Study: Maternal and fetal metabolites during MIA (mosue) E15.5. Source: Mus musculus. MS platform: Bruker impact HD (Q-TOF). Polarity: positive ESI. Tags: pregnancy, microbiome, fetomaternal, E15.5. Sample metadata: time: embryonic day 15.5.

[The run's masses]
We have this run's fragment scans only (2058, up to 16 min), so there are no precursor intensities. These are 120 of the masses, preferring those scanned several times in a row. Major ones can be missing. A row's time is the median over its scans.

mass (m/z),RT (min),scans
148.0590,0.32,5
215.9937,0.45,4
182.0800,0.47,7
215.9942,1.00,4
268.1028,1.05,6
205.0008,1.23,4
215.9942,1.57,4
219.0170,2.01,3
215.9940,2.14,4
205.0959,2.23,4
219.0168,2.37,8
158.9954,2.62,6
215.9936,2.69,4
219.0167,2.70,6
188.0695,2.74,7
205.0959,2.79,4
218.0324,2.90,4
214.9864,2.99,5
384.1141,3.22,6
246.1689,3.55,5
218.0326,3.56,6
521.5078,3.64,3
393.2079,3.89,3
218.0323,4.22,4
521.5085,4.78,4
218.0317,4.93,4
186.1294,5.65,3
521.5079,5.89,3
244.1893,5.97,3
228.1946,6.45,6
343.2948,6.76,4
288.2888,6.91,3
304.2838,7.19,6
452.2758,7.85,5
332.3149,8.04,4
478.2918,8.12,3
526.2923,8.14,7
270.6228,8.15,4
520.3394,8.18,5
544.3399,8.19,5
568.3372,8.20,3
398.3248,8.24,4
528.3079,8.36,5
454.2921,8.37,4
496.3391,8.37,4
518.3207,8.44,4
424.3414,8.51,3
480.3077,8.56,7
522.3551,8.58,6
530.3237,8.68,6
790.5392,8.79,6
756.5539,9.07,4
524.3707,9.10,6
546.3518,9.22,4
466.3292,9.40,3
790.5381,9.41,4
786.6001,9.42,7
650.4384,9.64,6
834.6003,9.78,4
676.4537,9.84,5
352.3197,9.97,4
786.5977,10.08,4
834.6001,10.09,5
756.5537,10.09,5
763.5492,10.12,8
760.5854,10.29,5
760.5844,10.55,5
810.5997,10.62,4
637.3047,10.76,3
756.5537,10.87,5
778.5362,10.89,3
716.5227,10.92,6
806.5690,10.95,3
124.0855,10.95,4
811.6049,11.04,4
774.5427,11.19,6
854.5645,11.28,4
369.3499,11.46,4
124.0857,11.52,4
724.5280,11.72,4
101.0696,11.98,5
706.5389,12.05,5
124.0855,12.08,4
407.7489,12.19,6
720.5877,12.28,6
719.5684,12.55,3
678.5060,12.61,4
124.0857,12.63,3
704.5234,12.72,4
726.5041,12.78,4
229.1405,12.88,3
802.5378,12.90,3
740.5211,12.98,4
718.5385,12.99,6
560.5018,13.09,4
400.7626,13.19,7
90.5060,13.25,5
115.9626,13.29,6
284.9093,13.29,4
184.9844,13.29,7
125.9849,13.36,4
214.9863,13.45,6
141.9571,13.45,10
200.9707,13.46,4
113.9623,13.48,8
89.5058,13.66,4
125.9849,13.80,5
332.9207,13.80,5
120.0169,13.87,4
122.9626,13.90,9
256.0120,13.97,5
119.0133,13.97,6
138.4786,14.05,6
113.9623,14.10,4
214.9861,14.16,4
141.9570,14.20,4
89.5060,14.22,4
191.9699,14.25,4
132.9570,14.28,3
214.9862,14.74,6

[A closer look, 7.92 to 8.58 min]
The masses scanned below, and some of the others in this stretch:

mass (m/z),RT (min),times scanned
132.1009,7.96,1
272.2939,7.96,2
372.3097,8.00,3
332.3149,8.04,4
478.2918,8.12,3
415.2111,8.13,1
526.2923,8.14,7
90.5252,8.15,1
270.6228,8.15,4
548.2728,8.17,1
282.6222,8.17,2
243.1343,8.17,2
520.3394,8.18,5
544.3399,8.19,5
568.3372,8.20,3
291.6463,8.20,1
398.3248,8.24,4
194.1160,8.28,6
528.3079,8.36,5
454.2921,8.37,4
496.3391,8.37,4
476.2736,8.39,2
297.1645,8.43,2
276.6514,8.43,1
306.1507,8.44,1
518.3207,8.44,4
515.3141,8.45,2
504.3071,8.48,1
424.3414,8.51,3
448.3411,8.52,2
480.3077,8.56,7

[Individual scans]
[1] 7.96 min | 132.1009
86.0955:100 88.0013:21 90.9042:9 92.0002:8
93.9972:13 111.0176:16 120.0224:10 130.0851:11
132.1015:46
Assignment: Ion formula probably C6H14NO2+.
Peak assignments:
  132.1015 precursor
  86.0955 C5H12N+

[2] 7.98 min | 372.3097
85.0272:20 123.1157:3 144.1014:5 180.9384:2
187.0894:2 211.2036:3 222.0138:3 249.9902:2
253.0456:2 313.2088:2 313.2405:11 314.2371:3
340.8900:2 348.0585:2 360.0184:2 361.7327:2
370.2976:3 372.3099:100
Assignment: Ion formula C21H42NO4+; adduct and structure open.
Peak assignments:
  372.3099 precursor
  211.2036 C14H27O+
  144.1014 C7H14NO2+
  123.1157 C9H15+
  85.0272 C4H5O2+

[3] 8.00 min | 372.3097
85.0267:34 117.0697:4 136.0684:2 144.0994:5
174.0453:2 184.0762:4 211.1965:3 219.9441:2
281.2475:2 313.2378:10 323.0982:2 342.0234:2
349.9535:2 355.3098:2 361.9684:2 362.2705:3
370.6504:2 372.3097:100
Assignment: Ion formula C21H42NO4+; adduct and structure open.

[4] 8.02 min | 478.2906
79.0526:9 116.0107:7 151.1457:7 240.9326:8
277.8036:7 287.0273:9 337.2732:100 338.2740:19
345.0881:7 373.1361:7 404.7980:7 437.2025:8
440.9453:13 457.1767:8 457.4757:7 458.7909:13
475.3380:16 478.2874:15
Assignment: [M+H]+ of LPE 18:2, C23H44NO7P (rule-based lipid annotation).
Peak assignments:
  478.2874 precursor
  337.2732 C21H37O3+

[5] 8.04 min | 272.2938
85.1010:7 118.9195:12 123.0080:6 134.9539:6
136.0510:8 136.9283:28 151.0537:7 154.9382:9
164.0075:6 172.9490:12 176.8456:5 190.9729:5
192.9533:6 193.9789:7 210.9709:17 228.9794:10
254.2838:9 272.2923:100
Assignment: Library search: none. No formula scored well. Mass differences fit H2O to 254.2838.

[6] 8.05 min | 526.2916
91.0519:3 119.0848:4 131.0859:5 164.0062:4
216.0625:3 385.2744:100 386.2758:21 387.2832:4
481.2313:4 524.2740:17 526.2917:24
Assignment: [M+H]+ of LPE 22:6, C27H44NO7P (rule-based lipid annotation).
Peak assignments:
  526.2917 precursor
  385.2744 C25H37O3+
  131.0859 C10H11+
  119.0848 C9H11+

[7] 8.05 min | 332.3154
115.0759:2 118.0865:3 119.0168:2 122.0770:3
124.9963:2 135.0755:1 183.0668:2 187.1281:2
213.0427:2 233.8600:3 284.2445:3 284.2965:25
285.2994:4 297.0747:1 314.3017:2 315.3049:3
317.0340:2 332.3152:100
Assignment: Ion formula C19H42NO3+; adduct and structure open.

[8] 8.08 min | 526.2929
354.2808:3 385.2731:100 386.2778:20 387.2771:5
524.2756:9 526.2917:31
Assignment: [M+H]+ of LPE 22:6, C27H44NO7P (rule-based lipid annotation).
Peak assignments:
  526.2917 precursor
  385.2731 C25H37O3+

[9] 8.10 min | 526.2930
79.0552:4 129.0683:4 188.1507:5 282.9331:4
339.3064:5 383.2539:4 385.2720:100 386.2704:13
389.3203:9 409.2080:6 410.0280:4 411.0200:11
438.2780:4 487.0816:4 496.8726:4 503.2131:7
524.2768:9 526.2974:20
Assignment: LPE 22:6, C27H44NO7P, [M+H]+; lysophosphatidylethanolamine by its class-specific fragments. Double-bond position and branching are not determined.
Peak assignments:
  438.2780 C24H41NO4P+
  385.2720 C25H37O3+
  129.0683 C10H9+

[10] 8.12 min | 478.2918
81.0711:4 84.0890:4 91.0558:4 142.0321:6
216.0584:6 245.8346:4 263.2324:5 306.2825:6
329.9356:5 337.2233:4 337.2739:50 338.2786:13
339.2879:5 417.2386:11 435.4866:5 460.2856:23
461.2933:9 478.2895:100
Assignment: Level 3: LPE 18:2 | C23H44NO7P | [M+H]+.
Peak assignments:
  478.2895 precursor
  417.2386 C21H38O6P+
  339.2879 C21H39O3+
  337.2739 C21H37O3+

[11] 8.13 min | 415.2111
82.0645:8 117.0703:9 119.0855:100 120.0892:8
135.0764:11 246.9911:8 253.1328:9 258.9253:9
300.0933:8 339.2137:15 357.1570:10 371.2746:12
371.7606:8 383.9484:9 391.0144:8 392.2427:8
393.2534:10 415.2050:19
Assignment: Ion formula probably C24H31O6+.
Peak assignments:
  415.2050 precursor
  119.0855 C9H11+
  117.0703 C9H9+

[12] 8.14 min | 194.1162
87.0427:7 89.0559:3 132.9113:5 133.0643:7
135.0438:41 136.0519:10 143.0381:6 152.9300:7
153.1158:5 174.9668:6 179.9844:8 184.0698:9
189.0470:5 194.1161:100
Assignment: Ion formula probably C11H16NO2+. This scan alone may not settle the call.
Peak assignments:
  194.1161 precursor
  136.0519 C8H8O2+•
  135.0438 C8H7O2+
  133.0643 C9H9O+
  87.0427 C4H7O2+

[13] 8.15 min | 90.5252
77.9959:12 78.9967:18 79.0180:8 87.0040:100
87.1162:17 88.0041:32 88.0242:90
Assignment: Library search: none. No formula scored well.

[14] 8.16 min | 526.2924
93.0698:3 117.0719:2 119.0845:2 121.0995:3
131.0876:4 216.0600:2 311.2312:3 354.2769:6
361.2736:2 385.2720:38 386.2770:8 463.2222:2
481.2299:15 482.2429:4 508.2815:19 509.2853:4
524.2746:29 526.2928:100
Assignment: Lipid: LPE 22:6 (C27H44NO7P, [M+H]+).
Peak assignments:
  526.2928 precursor
  508.2815 C27H43NO6P+
  481.2299 C25H38O7P+
  463.2222 C25H36O6P+
  385.2720 C25H37O3+
  361.2736 C23H37O3+
  311.2312 C15H36O4P+
  119.0845 C9H11+
  93.0698 C7H9+

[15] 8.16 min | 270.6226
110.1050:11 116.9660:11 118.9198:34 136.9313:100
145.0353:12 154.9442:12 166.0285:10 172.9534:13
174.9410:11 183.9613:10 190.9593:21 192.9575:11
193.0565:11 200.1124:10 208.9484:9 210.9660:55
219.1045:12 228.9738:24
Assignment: Reads as inorganic or metal-containing ion. This scan alone may not settle the call.

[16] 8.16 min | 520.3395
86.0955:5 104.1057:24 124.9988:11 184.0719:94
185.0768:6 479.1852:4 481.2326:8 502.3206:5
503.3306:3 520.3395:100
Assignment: Lipid: LPC 18:2 (C26H50NO7P, [M+H]+). The chain is known only by its carbons and double bonds.
Peak assignments:
  520.3395 precursor
  184.0719 C5H15NO4P+
  124.9988 C2H6O4P+
  104.1057 C5H14NO+
  86.0955 C5H12N+

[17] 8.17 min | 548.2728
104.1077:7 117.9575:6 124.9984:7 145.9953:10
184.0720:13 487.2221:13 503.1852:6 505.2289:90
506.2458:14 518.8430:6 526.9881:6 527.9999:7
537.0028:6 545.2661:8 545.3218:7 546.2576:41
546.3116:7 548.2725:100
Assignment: Appears at about the same time as scan 6, and the two masses fit one molecule, C27H44NO7P, as [M+H]+ there and [M+Na]+ here. So this ion is probably C27H44NNaO7P+.
Peak assignments:
  548.2725 precursor
  505.2289 C25H39NaO7P+
  487.2221 C25H37NaO6P+

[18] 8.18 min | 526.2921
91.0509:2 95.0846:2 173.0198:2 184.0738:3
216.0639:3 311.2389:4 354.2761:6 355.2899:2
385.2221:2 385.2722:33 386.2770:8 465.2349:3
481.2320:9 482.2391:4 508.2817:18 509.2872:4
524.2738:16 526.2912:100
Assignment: Ion formula C27H45NO7P+; adduct and structure open.
Peak assignments:
  526.2912 precursor
  508.2817 C27H43NO6P+
  482.2391 C25H39O7P+•
  481.2320 C25H38O7P+
  465.2349 C25H38O6P+
  385.2722 C25H37O3+
  216.0639 C12H10NO3+
  173.0198 C3H10O6P+
  95.0846 C7H11+

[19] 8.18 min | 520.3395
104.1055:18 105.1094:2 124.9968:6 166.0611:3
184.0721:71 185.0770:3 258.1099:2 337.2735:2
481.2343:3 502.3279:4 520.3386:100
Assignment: Fragments are those of a lysophosphatidylcholine. Mass fits LPC 18:2, C26H50NO7P, as [M+H]+.
Peak assignments:
  520.3386 precursor
  502.3279 C26H49NO6P+
  184.0721 C5H15NO4P+
  166.0611 C5H13NO3P+
  104.1055 C5H14NO+

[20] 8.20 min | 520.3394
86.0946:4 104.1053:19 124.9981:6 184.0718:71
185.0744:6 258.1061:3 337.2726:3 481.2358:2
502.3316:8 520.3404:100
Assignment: Level 3: LPC 18:2 | C26H50NO7P | [M+H]+.
Peak assignments:
  520.3404 precursor
  337.2726 C21H37O3+
  184.0718 C5H15NO4P+

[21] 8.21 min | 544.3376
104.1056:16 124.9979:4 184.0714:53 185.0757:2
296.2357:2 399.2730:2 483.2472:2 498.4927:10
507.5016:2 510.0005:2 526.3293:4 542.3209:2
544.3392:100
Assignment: lysophosphatidylcholine; LPC 20:4; C28H50NO7P; [M+H]+.
Peak assignments:
  544.3392 precursor
  526.3293 C28H49NO6P+
  184.0714 C5H15NO4P+
  104.1056 C5H14NO+

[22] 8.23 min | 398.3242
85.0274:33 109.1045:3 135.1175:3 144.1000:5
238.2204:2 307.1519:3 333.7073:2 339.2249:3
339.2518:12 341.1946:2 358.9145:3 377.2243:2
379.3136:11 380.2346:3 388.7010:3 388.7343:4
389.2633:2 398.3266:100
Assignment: [M+H]+ of CAR 16:1, C23H43NO4 (rule-based lipid annotation).
Peak assignments:
  398.3266 precursor
  339.2518 C20H35O4+
  85.0274 C4H5O2+

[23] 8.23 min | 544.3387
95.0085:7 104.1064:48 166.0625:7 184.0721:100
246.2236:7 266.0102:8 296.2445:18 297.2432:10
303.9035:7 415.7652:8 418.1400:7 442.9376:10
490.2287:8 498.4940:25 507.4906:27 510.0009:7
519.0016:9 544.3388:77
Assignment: [M+H]+ of LPC 20:4, C28H50NO7P (rule-based lipid annotation).
Peak assignments:
  544.3388 precursor
  184.0721 C5H15NO4P+
  166.0625 C5H13NO3P+
  104.1064 C5H14NO+

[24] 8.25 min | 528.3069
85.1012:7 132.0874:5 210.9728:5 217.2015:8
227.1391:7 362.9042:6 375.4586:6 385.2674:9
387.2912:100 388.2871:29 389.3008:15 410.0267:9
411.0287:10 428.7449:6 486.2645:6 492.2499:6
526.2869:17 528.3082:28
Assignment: Lipid: LPE 22:5 (C27H46NO7P, [M+H]+). The chain is known only by its carbons and double bonds.
Peak assignments:
  528.3082 precursor
  389.3008 C25H41O3+
  385.2674 C18H42O6P+
  227.1391 C9H24O4P+
  85.1012 C6H13+

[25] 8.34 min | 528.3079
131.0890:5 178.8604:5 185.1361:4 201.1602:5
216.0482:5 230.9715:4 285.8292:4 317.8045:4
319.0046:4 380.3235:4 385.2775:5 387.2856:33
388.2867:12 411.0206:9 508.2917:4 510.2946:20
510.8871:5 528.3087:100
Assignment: [M+H]+ of LPE 22:5, C27H46NO7P (rule-based lipid annotation). Double-bond position and branching are not determined.
Peak assignments:
  528.3087 precursor
  510.2946 C27H45NO6P+
  387.2856 C25H39O3+

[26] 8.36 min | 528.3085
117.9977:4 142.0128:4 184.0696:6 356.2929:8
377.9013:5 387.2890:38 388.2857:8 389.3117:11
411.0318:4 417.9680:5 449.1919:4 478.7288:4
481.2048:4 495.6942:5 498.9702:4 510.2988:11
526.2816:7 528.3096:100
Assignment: Ion formula probably C27H47NO7P+. Class: Glycerophospholipids.
Peak assignments:
  528.3096 precursor
  510.2988 C27H45NO6P+
  387.2890 C25H39O3+
  356.2929 C24H38NO+
  142.0128 C5H4NO4+

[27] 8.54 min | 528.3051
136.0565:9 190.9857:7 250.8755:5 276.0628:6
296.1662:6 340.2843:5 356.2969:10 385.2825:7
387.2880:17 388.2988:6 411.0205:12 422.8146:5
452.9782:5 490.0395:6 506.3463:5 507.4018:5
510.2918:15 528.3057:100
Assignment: lysophosphatidylethanolamine; LPE 22:5; C27H46NO7P; [M+H]+.
Peak assignments:
  528.3057 precursor
  387.2880 C25H39O3+
  385.2825 C22H42O3P+
  340.2843 C20H38NO3+

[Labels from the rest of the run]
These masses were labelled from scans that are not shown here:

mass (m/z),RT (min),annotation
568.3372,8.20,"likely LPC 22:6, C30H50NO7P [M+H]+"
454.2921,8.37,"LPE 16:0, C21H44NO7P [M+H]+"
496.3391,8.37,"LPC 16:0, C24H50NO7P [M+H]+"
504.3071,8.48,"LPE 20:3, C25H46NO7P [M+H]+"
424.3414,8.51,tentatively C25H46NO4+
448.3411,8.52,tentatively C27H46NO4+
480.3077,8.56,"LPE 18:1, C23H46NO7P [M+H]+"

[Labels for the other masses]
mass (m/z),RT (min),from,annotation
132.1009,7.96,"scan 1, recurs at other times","tentatively C6H14NO2+ (perhaps background, or a peak's tail)"
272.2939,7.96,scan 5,not assigned
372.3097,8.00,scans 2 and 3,C21H42NO4+
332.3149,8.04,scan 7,probably C19H42NO3+
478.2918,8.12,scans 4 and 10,"LPE 18:2, C23H44NO7P [M+H]+"
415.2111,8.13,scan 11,tentatively C24H31O6+
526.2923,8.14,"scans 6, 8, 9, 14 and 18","LPE 22:6, C27H44NO7P [M+H]+"
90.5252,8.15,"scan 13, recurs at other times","not assigned (perhaps background, or a peak's tail)"
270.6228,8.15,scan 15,probably an inorganic or metal-containing ion
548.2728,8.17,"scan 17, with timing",probably [M+Na]+ of the molecule that gives 526.2923 (LPE 22:6)
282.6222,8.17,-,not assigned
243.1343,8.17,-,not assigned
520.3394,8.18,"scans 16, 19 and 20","LPC 18:2, C26H50NO7P [M+H]+"
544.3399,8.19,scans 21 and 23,"LPC 20:4, C28H50NO7P [M+H]+"
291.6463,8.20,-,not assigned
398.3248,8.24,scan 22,"CAR 16:1, C23H43NO4 [M+H]+"
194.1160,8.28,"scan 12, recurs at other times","tentatively C11H16NO2+ (perhaps background, or a peak's tail)"
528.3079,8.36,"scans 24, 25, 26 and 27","LPE 22:5, C27H46NO7P [M+H]+"
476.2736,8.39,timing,probably [M+Na]+ of the molecule that gives 454.2921 (LPE 16:0)
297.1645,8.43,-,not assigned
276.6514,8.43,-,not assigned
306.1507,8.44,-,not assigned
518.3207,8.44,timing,probably [M+Na]+ of the molecule that gives 496.3391 (LPC 16:0)
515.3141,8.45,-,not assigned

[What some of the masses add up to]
- At 8.14 min, 2 masses probably come from one molecule, LPE 22:6 (C27H44NO7P): 526.2923 [M+H]+ and 548.2728 [M+Na]+.
- At 8.37 min, 2 masses probably come from one molecule, LPE 16:0 (C21H44NO7P): 454.2921 [M+H]+ and 476.2736 [M+Na]+.
- At 8.37 min, 2 masses probably come from one molecule, LPC 16:0 (C24H50NO7P): 496.3391 [M+H]+ and 518.3207 [M+Na]+.